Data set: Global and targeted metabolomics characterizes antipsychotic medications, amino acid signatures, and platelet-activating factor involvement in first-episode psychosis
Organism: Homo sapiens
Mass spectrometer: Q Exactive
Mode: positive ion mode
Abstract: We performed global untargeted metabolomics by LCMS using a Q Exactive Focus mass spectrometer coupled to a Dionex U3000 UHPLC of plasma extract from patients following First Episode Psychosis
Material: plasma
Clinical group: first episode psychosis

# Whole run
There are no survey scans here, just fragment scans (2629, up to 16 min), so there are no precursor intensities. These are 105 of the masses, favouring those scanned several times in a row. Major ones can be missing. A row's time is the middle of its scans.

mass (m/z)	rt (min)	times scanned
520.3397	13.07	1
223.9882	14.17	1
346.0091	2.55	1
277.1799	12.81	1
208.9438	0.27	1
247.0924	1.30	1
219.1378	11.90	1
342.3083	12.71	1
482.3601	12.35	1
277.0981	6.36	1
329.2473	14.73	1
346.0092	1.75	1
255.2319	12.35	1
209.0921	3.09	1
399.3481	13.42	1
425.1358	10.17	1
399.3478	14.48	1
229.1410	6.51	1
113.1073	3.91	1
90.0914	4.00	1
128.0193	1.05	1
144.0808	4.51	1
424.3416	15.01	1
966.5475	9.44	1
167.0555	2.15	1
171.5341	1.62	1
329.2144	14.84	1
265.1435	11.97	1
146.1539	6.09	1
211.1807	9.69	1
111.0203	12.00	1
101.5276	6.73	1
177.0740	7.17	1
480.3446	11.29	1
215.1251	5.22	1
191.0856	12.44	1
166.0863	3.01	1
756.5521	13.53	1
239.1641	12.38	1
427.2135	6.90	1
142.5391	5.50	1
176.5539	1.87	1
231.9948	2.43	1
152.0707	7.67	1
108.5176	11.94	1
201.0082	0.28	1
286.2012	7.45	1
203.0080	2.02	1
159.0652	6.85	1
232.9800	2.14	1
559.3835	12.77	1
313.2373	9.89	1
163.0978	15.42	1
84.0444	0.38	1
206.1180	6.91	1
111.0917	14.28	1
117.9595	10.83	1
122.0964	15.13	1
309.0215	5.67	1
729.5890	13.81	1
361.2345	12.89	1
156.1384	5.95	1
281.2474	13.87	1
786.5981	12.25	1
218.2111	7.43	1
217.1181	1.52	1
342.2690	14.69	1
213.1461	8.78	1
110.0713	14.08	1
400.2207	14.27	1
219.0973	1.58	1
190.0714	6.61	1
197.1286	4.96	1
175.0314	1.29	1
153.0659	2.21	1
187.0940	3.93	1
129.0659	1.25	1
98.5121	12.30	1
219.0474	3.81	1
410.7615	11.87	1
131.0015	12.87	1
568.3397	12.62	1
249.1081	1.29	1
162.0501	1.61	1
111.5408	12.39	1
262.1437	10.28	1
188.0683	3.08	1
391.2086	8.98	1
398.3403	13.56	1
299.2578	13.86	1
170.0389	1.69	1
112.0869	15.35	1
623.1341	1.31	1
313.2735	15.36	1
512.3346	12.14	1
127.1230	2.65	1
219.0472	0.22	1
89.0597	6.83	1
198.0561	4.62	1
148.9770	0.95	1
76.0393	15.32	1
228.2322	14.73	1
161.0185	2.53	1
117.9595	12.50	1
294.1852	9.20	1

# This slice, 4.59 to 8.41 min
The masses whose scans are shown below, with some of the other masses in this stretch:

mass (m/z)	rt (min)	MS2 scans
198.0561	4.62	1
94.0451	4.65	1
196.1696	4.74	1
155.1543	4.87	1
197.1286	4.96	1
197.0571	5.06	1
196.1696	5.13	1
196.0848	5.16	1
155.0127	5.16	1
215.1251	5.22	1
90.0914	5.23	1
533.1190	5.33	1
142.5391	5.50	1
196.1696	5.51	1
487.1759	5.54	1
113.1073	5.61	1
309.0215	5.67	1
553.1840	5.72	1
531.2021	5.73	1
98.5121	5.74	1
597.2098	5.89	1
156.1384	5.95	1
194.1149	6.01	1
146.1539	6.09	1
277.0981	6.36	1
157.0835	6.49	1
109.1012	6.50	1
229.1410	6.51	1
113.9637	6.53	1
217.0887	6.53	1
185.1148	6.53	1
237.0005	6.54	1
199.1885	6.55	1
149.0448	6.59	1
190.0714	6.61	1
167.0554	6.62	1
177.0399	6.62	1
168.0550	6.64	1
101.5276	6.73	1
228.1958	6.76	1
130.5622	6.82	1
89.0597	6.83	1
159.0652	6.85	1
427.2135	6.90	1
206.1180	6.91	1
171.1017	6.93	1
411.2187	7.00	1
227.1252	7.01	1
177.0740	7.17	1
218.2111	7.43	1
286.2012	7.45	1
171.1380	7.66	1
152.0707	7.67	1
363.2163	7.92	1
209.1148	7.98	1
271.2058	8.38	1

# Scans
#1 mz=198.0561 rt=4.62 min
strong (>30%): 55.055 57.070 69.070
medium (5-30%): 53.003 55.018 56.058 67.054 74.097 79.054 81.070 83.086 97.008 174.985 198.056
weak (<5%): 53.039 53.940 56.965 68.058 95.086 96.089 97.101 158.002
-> No formula scored well. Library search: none.

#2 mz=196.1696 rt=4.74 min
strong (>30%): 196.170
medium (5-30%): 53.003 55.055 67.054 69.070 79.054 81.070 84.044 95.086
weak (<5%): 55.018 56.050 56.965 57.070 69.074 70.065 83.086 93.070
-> Ion C12H22NO+, likely [M+H]+ of C12H21NO; structure open. Estimated probability 0.75.
Peak formulas, by exact mass: 53.003 C3HO+ (C9H21N lost) | 55.018 C3H3O+ (C9H19N lost) | 55.055 C4H7+ (C8H15NO lost) | 56.050 C3H6N+ (C9H16O lost) | 57.070 C4H9+ (C8H13NO lost) | 67.054 C5H7+ (C7H15NO lost) | 69.070 C5H9+ (C7H13NO lost) | 70.065 C4H8N+ (C8H14O lost) | 79.054 C6H7+ (C6H15NO lost) | 81.070 C6H9+ (C6H13NO lost) | 83.086 C6H11+ (C6H11NO lost) | 84.044 C4H6NO+ (C8H16 lost) | 93.070 C7H9+ (C5H13NO lost) | 95.086 C7H11+ (C5H11NO lost) | 196.170 precursor
Possible structures for C12H21NO [M+H]+ (probability): 5-[(E)-oct-1-enyl]pyrrolidin-2-one, CCCCCCC=CC1CCC(=O)N1: 16% | not listed: 84%

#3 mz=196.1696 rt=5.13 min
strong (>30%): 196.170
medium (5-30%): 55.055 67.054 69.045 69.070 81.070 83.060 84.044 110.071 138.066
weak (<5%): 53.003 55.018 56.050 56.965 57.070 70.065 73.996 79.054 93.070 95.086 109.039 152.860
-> Ion formula C12H22NO+; adduct and structure open. Estimated probability 0.99.
Peak formulas, by exact mass: 53.003 C3HO+ (C9H21N lost) | 55.018 C3H3O+ (C9H19N lost) | 55.055 C4H7+ (C8H15NO lost) | 56.050 C3H6N+ (C9H16O lost) | 57.070 C4H9+ (C8H13NO lost) | 67.054 C5H7+ (C7H15NO lost) | 69.070 C5H9+ (C7H13NO lost) | 70.065 C4H8N+ (C8H14O lost) | 79.054 C6H7+ (C6H15NO lost) | 81.070 C6H9+ (C6H13NO lost) | 84.044 C4H6NO+ (C8H16 lost) | 93.070 C7H9+ (C5H13NO lost) | 95.086 C7H11+ (C5H11NO lost) | 196.170 precursor

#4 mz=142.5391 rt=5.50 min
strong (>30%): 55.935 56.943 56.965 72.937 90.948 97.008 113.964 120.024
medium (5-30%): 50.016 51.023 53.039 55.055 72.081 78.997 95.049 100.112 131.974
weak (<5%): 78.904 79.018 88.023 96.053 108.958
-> No formula scored well. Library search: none.

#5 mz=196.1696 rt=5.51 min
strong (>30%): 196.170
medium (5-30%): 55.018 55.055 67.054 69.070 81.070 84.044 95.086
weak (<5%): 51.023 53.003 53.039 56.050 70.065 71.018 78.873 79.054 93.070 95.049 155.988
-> Ion C12H22NO+, likely [M+H]+ of C12H21NO; structure open. Estimated probability 0.74.
Peak formulas, by exact mass: 51.023 C4H3+ (C8H19NO lost) | 53.003 C3HO+ (C9H21N lost) | 53.039 C4H5+ (C8H17NO lost) | 55.018 C3H3O+ (C9H19N lost) | 55.055 C4H7+ (C8H15NO lost) | 56.050 C3H6N+ (C9H16O lost) | 67.054 C5H7+ (C7H15NO lost) | 69.070 C5H9+ (C7H13NO lost) | 70.065 C4H8N+ (C8H14O lost) | 79.054 C6H7+ (C6H15NO lost) | 81.070 C6H9+ (C6H13NO lost) | 84.044 C4H6NO+ (C8H16 lost) | 93.070 C7H9+ (C5H13NO lost) | 95.049 C6H7O+ (C6H15N lost) | 95.086 C7H11+ (C5H11NO lost) | 196.170 precursor
Possible structures for C12H21NO [M+H]+ (probability): 5-[(E)-oct-1-enyl]pyrrolidin-2-one, CCCCCCC=CC1CCC(=O)N1: 16% | not listed: 84%

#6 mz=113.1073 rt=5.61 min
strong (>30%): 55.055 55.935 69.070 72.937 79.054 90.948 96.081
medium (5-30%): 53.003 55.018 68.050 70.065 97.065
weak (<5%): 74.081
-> Ion formula C6H13N2+; adduct and structure open. Some main peaks are unassigned, so the spectrum may be mixed.

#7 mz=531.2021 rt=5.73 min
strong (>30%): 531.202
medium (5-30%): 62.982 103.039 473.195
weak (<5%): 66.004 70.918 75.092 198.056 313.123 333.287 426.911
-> Fragments with one fitting formula: 103.039 C4H7O3+, 75.092 C3H11N2+. No formula scored well. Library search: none.

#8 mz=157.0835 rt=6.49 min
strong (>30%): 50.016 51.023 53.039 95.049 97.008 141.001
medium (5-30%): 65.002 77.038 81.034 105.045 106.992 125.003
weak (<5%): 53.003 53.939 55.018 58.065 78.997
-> Ion formula probably C6H14NaO3+. This spectrum alone may not be enough to confirm it.

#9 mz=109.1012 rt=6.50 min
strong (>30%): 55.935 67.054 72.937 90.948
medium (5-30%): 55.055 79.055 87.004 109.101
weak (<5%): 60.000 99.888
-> Ion formula probably C8H13+. May be an in-source fragment. Some main peaks are unassigned, so the spectrum may be mixed.

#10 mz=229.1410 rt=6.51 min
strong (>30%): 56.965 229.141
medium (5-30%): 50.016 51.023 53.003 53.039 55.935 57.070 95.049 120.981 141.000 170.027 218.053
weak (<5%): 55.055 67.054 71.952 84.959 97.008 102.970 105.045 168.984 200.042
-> Ion formula probably C10H22NaO4+. This spectrum alone may not be enough to confirm it.

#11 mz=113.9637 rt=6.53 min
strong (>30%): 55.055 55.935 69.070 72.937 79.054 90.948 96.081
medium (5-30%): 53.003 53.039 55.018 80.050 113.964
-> Reads as iron adduct ion (FeC2H4NO+). Estimated probability 0.93.

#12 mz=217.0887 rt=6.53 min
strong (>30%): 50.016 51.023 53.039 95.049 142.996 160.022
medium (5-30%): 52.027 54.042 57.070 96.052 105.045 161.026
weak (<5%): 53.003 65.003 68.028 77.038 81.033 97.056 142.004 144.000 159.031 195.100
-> Fragments with one fitting formula: 95.049 C6H7O+, 57.070 C4H9+, 53.039 C4H5+, 51.023 C4H3+. Formula candidates: C10H17O3S+, score 0.46. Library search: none.

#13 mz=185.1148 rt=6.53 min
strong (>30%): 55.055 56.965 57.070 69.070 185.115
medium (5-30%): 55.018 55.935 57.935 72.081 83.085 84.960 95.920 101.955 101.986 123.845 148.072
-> Ion formula probably C8H18NaO3+. A better scan would help confirm this.

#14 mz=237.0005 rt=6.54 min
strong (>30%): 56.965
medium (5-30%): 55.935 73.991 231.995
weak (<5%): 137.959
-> Likely inorganic or metal-containing ion. Estimated probability 0.80.

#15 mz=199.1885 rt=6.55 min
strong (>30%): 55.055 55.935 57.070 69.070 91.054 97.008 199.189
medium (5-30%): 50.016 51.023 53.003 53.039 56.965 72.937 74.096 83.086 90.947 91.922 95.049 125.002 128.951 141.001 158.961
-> Fragments with one fitting formula: 74.096 C4H12N+. No formula scored well. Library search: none.

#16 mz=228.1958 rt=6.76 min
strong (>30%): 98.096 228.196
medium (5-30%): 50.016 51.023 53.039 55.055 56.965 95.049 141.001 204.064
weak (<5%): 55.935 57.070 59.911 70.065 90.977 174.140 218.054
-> Ion C13H26NO2+, likely [M+H]+ of C13H25NO2; structure open. Estimated probability 0.70.
Peak formulas, by exact mass: 51.023 C4H3+ | 53.039 C4H5+ (C9H21NO2 lost) | 55.055 C4H7+ (C9H19NO2 lost) | 95.049 C6H7O+ | 98.096 C6H12N+ (C7H14O2 lost) | 228.196 precursor

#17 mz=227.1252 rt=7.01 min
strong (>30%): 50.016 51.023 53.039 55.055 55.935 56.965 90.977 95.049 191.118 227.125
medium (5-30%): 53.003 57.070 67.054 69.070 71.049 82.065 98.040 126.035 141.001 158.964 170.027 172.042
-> Fragments with one fitting formula: 82.065 C5H8N+, 71.049 C4H7O+, 69.070 C5H9+, 57.070 C4H9+, 55.055 C4H7+. No formula scored well. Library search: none.

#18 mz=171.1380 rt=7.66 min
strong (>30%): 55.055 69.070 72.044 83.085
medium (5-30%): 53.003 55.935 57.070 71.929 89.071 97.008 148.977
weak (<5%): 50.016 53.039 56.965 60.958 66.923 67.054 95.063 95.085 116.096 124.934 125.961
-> Ion C10H19O2+, likely [M+H]+ of C10H18O2; structure open. Estimated probability 0.91.
Peak formulas, by exact mass: 53.003 C3HO+ | 53.039 C4H5+ (C6H14O2 lost) | 55.055 C4H7+ (C6H12O2 lost) | 57.070 C4H9+ (C6H10O2 lost) | 69.070 C5H9+ (C5H10O2 lost) | 83.085 C6H11+ (C4H8O2 lost) | 95.085 C7H11+ (C3H8O2 lost)
Possible structures for C10H18O2 [M+H]+ (probability): non-8-enyl formate, C=CCCCCCCCOC=O: 6% | 2,6-dimethylhept-5-enyl formate, CC(C)=CCCC(C)COC=O: 6% | not listed: 88%

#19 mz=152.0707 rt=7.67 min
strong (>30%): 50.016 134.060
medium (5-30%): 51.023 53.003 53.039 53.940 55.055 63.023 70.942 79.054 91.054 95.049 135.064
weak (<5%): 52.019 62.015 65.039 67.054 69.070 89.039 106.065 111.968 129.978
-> Ion C8H10NO2+, likely [M+H]+ of C8H9NO2; structure open. Estimated probability 0.99.
Peak formulas, by exact mass: 50.016 C4H2+• | 51.023 C4H3+ (C4H7NO2 lost) | 53.003 C3HO+ (C5H9NO lost) | 53.039 C4H5+ (C4H5NO2 lost) | 55.055 C4H7+ (C4H3NO2 lost) | 63.023 C5H3+ (C3H7NO2 lost) | 65.039 C5H5+ (C3H5NO2 lost) | 79.054 C6H7+ (C2H3NO2 lost) | 91.054 C7H7+ (CH3NO2 lost) | 95.049 C6H7O+ (C2H3NO lost) | 106.065 C7H8N+ (CH2O2 lost) | 134.060 C8H8NO+ (H2O lost)
Possible structures for C8H9NO2 [M+H]+ (probability): N-Methylanthranilic Acid, CNc1ccccc1C(=O)O: 24% | 2-Amino-3-methylbenzoic acid, Cc1cccc(C(=O)O)c1N: 7% | not listed: 69%

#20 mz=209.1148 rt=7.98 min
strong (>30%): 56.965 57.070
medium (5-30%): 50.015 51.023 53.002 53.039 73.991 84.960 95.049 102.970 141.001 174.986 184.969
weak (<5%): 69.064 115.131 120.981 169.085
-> Ion formula probably C10H18NaO3+. This spectrum alone may not be enough to confirm it. Estimated probability 0.68.
Peak formulas, by exact mass: 50.015 C4H2+• | 51.023 C4H3+ | 53.002 C3HO+ | 53.039 C4H5+ (C6H13NaO3 lost) | 57.070 C4H9+ (C6H9NaO3 lost) | 95.049 C6H7O+

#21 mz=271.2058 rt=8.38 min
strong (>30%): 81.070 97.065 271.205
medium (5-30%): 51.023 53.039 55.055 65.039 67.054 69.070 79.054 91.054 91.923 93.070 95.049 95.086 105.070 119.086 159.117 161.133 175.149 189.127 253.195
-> Ion formula C19H27O+; adduct and structure open. Estimated probability 1.00.
Peak formulas, by exact mass: 51.023 C4H3+ | 53.039 C4H5+ | 55.055 C4H7+ | 65.039 C5H5+ | 67.054 C5H7+ | 69.070 C5H9+ | 79.054 C6H7+ (C13H20O lost) | 81.070 C6H9+ (C13H18O lost) | 91.054 C7H7+ (C12H20O lost) | 93.070 C7H9+ (C12H18O lost) | 95.049 C6H7O+ (C13H20 lost) | 95.086 C7H11+ (C12H16O lost) | 97.065 C6H9O+ (C13H18 lost) | 105.070 C8H9+ (C11H18O lost) | 119.086 C9H11+ (C10H16O lost) | 159.117 C12H15+ (C7H12O lost) | 161.133 C12H17+ (C7H10O lost) | 175.149 C13H19+ (C6H8O lost) | 189.127 C13H17O+ (C6H10 lost) | 253.195 C19H25+ (H2O lost) | 271.205 precursor
Possible structures for C19H26O [M+H]+ (probability): CC12CCC3C(C=CC4=CCCCC43C)C1CCC2=O: 26% | not listed: 74%

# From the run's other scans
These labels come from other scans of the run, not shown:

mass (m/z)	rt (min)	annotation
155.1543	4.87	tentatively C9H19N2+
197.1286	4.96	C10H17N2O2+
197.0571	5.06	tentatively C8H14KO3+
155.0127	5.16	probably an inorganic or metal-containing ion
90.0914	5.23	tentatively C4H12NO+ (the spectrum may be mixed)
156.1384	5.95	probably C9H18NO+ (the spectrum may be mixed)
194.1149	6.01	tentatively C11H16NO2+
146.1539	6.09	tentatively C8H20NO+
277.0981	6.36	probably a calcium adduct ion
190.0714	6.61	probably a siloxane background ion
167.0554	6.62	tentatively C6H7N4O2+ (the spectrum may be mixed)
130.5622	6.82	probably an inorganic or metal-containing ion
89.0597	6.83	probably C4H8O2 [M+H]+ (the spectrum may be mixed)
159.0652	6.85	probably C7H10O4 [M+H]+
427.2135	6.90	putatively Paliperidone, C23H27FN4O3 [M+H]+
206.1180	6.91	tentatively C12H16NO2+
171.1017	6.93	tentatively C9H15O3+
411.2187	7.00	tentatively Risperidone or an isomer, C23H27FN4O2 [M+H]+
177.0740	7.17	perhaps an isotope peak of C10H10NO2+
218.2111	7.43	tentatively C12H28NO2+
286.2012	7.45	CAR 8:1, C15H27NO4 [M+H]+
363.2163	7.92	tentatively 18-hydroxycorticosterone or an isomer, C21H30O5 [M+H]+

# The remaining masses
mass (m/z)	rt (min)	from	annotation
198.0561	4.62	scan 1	unknown
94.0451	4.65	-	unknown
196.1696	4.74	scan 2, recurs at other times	probably C12H21NO [M+H]+ (perhaps background, or a peak's tail)
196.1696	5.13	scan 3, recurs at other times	C12H22NO+ (perhaps background, or a peak's tail)
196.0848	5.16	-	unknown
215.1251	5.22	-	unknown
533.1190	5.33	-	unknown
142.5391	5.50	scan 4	unknown
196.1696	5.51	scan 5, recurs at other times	probably C12H21NO [M+H]+ (perhaps background, or a peak's tail)
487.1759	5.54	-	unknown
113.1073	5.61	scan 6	probably C6H13N2+ (the spectrum may be mixed)
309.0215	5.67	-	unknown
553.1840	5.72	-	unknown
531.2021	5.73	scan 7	unknown
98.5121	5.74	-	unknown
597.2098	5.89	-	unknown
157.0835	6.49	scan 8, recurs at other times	tentatively C6H14NaO3+ (perhaps background, or a peak's tail)
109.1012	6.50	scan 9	tentatively C8H13+ (the spectrum may be mixed)
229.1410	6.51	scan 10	tentatively C10H22NaO4+
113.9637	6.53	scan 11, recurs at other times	probably an iron adduct ion (perhaps background, or a peak's tail)
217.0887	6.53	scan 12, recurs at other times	unknown (perhaps background, or a peak's tail)
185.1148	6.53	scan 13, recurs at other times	tentatively C8H18NaO3+ (perhaps background, or a peak's tail)
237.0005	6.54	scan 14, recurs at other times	probably an inorganic or metal-containing ion (perhaps background, or a peak's tail)
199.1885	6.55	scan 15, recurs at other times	unknown (perhaps background, or a peak's tail)
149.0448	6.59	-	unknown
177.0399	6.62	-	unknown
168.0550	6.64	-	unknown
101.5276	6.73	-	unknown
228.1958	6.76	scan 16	probably C13H25NO2 [M+H]+
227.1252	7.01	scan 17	unknown
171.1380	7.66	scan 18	probably C10H18O2 [M+H]+
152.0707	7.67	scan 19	probably C8H9NO2 [M+H]+
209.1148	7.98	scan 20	tentatively C10H18NaO3+
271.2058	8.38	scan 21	C19H27O+